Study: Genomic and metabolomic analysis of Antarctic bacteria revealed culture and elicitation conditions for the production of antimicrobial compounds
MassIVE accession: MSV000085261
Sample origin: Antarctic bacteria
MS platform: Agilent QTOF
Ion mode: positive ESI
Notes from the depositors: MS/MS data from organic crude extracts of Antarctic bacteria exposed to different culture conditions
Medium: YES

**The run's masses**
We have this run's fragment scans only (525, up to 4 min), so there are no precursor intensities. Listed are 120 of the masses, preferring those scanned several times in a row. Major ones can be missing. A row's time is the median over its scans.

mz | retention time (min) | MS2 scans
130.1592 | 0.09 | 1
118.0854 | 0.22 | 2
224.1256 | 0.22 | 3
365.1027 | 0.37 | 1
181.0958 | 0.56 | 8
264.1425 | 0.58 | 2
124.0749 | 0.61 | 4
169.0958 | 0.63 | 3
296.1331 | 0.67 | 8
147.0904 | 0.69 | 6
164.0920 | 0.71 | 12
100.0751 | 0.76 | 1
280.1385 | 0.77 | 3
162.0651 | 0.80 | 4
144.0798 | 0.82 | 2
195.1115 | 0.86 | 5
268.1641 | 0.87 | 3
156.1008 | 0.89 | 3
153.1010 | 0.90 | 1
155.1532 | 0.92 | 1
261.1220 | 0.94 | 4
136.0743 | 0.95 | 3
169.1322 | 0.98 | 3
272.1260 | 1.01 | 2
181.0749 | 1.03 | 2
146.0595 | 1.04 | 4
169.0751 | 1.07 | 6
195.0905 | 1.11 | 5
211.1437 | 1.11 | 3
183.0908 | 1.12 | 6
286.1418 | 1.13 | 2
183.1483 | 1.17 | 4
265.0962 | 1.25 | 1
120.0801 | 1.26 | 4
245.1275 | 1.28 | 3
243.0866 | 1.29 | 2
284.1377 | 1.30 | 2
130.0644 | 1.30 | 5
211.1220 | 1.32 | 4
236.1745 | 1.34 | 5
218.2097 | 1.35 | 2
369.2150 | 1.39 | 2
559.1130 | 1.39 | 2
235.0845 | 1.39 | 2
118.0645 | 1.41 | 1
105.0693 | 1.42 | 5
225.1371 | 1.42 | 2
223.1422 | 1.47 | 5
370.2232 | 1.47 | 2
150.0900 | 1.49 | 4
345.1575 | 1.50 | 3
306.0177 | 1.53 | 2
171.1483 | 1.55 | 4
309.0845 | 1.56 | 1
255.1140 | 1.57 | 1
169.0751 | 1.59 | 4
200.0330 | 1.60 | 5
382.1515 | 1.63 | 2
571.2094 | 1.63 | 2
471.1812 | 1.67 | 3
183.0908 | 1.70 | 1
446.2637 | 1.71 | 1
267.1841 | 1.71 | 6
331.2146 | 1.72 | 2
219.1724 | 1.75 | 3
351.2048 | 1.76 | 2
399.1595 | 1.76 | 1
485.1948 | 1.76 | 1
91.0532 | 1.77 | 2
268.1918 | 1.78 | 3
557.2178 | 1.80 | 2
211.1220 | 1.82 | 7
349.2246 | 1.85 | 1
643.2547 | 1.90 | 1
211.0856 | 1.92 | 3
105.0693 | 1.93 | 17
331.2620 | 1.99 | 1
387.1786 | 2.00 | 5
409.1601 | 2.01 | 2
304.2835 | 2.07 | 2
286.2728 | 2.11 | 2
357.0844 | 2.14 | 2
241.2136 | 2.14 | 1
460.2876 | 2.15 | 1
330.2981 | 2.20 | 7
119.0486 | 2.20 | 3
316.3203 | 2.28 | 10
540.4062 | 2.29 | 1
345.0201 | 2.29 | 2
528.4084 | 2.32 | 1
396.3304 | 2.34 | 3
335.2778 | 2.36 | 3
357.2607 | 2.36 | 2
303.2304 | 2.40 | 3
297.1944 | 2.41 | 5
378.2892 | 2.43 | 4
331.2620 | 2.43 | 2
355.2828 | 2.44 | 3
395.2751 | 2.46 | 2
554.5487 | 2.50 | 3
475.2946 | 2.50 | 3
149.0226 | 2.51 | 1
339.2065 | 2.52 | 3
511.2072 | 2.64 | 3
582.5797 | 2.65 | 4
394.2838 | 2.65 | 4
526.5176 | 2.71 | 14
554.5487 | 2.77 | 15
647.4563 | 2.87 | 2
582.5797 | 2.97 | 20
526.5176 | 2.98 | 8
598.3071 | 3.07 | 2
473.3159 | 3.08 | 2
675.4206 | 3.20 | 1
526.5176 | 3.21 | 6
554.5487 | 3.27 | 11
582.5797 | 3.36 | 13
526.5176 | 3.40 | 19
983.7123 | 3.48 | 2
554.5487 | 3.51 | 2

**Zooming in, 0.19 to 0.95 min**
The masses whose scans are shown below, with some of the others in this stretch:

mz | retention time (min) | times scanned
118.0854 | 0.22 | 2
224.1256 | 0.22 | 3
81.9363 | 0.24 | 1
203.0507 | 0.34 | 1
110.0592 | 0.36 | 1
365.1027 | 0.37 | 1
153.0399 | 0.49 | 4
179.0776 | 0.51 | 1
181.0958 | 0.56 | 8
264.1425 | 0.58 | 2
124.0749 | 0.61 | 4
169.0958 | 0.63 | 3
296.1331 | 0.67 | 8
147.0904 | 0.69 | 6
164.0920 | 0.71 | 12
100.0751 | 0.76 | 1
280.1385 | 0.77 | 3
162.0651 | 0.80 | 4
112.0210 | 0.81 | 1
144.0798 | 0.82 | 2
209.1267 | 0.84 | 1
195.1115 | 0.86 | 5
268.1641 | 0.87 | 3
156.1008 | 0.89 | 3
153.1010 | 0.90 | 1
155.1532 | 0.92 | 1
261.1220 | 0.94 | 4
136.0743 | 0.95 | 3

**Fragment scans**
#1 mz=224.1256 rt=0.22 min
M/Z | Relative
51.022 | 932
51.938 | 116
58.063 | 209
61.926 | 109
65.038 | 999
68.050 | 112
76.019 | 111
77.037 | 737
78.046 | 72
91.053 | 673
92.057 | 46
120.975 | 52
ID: Ion formula C12H18NO3+; adduct and structure open. This scan alone may not settle the call. (p = 0.92).
Fragment ions:
- m/z 51.022 C4H3+
- m/z 65.038 C5H5+
- m/z 68.050 C4H6N+
- m/z 77.037 C6H5+
- m/z 91.053 C7H7+

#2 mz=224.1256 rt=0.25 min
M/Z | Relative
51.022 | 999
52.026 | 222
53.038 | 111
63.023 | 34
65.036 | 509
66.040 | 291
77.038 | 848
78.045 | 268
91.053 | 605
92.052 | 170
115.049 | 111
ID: Best ion formula, uncertain: C12H18NO3+. This scan alone may not settle the call. (p = 0.62).
Fragment ions:
- m/z 51.022 C4H3+
- m/z 53.038 C4H5+
- m/z 77.038 C6H5+
- m/z 91.053 C7H7+

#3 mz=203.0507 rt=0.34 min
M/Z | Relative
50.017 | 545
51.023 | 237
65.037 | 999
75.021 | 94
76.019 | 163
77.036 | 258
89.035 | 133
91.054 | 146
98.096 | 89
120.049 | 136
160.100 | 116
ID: Formula: undetermined. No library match.

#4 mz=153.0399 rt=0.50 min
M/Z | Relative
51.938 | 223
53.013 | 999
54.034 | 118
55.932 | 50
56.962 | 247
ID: Ion C5H5N4O2+, likely [M+H]+ of C5H4N4O2; structure open. (p = 0.85).
Candidates for C5H4N4O2 [M+H]+, with the chance of each:
- 0.05 7-hydroxy-1H-purin-6-one, O=c1[nH]cnc2ncn(O)c12
- 0.04 2-(1,3,4-oxadiazol-2-ylmethyl)-1,3,4-oxadiazole, c1nnc(Cc2nnco2)o1
- 0.04 2-(4-cyanotriazol-2-yl)acetic acid, N#Cc1cnn(CC(=O)O)n1
- 0.87 something else
Fragment ions:
- m/z 53.013 C2HN2+
- m/z 54.034 C3H4N+ (C2HN3O2 lost)

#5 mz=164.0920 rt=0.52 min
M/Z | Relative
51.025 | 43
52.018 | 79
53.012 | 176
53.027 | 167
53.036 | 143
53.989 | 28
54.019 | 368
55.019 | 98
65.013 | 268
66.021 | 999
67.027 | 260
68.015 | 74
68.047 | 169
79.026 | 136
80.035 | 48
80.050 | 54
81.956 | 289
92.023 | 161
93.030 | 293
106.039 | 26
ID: [M+H]+ of C7H9N5, probably 6-dimethylaminopurine, CN(C)c1ncnc2nc[nH]c12. (p = 0.85).
Candidates for C7H9N5 [M+H]+, with the chance of each:
- 0.85 6-dimethylaminopurine, CN(C)c1ncnc2nc[nH]c12
- 0.15 something else
Fragment ions:
- m/z 52.018 C3H2N+
- m/z 53.012 C2HN2+
- m/z 65.013 C3HN2+ (C4H9N3 lost)
- m/z 80.050 C5H6N+ (C2H4N4 lost)
- m/z 92.023 C4H2N3+ (C3H8N2 lost)

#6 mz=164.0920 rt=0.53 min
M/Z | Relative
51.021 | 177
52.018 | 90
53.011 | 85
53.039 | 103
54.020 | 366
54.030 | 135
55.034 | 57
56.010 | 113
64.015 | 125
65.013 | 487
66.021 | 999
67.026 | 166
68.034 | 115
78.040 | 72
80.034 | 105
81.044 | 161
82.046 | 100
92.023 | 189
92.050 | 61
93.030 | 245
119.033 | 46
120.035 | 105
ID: [M+H]+ of C7H9N5; best candidate, uncertain: 6-dimethylaminopurine, CN(C)c1ncnc2nc[nH]c12. (p = 0.53).
Candidates for C7H9N5 [M+H]+, with the chance of each:
- 0.53 6-dimethylaminopurine, CN(C)c1ncnc2nc[nH]c12
- 0.47 something else
Fragment ions:
- m/z 52.018 C3H2N+
- m/z 53.039 C4H5+
- m/z 65.013 C3HN2+ (C4H9N3 lost)
- m/z 81.044 C4H5N2+ (C3H5N3 lost)
- m/z 92.023 C4H2N3+ (C3H8N2 lost)

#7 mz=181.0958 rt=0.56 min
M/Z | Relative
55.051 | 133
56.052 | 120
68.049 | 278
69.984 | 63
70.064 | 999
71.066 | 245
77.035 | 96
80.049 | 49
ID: Best ion formula, uncertain: C9H13N2O2+. (p = 0.66).
Fragment ions:
- m/z 68.049 C4H6N+
- m/z 70.064 C4H8N+
- m/z 80.049 C5H6N+

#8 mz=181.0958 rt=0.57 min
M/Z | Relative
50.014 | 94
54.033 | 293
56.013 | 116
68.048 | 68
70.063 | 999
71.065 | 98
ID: Ion formula C9H13N2O2+; adduct and structure open. Much of the strong signal is not assigned to this ion.

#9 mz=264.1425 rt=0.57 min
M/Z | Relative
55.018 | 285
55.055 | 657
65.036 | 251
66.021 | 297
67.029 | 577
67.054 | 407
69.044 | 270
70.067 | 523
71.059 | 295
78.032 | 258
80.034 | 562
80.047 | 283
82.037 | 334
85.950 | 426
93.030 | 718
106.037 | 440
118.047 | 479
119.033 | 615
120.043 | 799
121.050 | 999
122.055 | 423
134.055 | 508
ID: Low-mass fragments fit 71.059 C3H7N2+, 69.044 C3H5N2+, 67.029 C3H3N2+, 55.055 C4H7+, 55.018 C3H3O+. Formula: undetermined. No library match.

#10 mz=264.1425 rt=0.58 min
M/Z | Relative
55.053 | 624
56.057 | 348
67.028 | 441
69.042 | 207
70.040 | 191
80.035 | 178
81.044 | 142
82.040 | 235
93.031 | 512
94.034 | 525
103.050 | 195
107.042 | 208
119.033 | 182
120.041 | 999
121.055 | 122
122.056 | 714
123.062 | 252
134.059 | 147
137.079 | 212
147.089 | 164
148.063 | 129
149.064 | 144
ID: Low-mass fragments fit 67.028 C3H3N2+, 55.053 C4H7+. Formula: undetermined. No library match.

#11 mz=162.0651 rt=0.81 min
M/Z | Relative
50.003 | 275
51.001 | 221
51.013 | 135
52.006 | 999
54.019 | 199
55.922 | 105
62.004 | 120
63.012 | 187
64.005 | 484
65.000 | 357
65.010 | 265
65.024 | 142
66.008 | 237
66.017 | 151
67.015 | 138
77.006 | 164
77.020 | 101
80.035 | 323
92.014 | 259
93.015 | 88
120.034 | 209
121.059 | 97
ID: Best ion formula, uncertain: C8H8N3O+. This scan alone may not settle the call. (p = 0.69).
Fragment ions:
- m/z 50.003 C3N+
- m/z 62.004 C4N+
- m/z 65.000 C4HO+ (C4H7N3 lost)

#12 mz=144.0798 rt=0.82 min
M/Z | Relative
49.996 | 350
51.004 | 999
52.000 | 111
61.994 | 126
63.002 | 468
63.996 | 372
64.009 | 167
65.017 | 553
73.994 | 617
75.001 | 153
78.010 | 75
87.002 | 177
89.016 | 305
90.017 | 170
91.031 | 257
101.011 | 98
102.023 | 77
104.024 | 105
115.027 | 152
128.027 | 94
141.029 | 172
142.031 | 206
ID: Ion formula C10H10N+; adduct and structure open. This scan alone may not settle the call. Much of the strong signal is not assigned to this ion.

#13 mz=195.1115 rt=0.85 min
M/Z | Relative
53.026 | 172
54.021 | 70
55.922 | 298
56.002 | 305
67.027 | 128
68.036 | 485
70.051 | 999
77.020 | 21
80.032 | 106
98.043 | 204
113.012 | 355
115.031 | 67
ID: Ion C10H15N2O2+, likely [M+H]+ of C10H14N2O2; structure open. This scan alone may not settle the call. (p = 0.75)

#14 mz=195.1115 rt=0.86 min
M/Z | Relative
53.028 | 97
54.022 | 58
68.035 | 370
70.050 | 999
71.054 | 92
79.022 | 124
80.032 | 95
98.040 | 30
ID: Best ion formula, uncertain: C10H15N2O2+. This scan alone may not settle the call. Much of the strong signal is not assigned to this ion.

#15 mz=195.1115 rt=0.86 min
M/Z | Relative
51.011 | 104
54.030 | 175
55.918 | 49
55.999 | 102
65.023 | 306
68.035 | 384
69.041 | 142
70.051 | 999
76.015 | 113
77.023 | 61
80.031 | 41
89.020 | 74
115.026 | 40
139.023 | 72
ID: Ion C10H15N2O2+, likely [M+H]+ of C10H14N2O2; structure open. This scan alone may not settle the call. (p = 0.76)

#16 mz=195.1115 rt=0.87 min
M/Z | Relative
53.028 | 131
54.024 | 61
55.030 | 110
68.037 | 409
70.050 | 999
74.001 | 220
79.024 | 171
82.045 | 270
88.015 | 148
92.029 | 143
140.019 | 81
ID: Best ion formula, uncertain: C10H15N2O2+. This scan alone may not settle the call. Much of the strong signal is not assigned to this ion.

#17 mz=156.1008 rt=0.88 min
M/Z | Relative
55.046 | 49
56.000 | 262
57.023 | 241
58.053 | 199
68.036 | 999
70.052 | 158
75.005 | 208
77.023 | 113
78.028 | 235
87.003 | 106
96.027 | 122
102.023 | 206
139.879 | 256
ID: Best ion formula, uncertain: C8H14NO2+. This scan alone may not settle the call. Much of the strong signal is not assigned to this ion.

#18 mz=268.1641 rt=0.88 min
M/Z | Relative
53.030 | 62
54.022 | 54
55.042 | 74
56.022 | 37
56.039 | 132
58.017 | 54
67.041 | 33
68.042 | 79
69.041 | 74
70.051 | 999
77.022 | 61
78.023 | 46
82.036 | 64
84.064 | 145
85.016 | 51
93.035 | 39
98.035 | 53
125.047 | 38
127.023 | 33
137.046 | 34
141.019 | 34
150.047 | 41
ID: Best ion formula, uncertain: C13H22N3O3+. This scan alone may not settle the call. (p = 0.76).
Fragment ions:
- m/z 98.035 C3H4N3O+

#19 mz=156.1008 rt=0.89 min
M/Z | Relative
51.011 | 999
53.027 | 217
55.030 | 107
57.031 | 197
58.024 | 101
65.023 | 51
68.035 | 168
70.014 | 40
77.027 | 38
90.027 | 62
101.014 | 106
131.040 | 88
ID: Best ion formula, uncertain: C8H14NO2+. This scan alone may not settle the call. (p = 0.69)

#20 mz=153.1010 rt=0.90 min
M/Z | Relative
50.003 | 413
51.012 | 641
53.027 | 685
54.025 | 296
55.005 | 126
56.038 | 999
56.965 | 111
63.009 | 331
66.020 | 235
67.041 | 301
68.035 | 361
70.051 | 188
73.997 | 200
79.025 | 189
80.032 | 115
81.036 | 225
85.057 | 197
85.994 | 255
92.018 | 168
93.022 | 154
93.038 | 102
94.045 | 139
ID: Best ion formula, uncertain: C8H13N2O+. This ion alone may not settle the call.

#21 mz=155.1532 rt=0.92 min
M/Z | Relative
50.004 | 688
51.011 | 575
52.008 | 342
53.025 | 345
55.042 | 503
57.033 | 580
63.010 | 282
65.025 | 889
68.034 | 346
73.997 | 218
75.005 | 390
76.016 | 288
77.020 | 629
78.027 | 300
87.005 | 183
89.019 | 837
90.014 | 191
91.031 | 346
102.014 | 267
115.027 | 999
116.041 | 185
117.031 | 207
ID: Best ion formula, uncertain: C9H19N2+. This scan alone may not settle the call. Much of the strong signal is not assigned to this ion.

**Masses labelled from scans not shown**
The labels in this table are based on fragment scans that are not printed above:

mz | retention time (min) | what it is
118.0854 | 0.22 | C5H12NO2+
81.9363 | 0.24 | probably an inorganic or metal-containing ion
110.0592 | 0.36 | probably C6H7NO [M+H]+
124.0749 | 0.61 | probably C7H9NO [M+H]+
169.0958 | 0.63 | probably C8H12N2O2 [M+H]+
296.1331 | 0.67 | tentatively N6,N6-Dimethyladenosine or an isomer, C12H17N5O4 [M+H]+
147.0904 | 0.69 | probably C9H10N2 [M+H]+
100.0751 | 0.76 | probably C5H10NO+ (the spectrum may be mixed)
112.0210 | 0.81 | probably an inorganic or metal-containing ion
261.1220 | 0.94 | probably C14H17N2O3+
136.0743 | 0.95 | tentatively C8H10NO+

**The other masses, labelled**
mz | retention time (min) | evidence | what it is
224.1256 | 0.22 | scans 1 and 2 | probably C12H18NO3+
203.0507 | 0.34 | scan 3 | unknown
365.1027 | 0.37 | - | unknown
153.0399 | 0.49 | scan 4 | probably C5H4N4O2 [M+H]+
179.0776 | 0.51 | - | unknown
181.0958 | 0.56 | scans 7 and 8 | tentatively C9H13N2O2+
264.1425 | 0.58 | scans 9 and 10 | unknown
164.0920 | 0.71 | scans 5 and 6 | likely 6-dimethylaminopurine, C7H9N5 [M+H]+
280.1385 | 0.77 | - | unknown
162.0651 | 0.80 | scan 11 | tentatively C8H8N3O+
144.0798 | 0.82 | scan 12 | probably C10H10N+ (the spectrum may be mixed)
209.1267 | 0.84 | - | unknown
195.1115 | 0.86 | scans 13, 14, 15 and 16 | probably C10H14N2O2 [M+H]+
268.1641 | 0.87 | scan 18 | tentatively C13H22N3O3+
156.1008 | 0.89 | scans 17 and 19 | tentatively C8H14NO2+ (the spectrum may be mixed)
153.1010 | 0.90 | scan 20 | tentatively C8H13N2O+
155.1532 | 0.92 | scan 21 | tentatively C9H19N2+ (the spectrum may be mixed)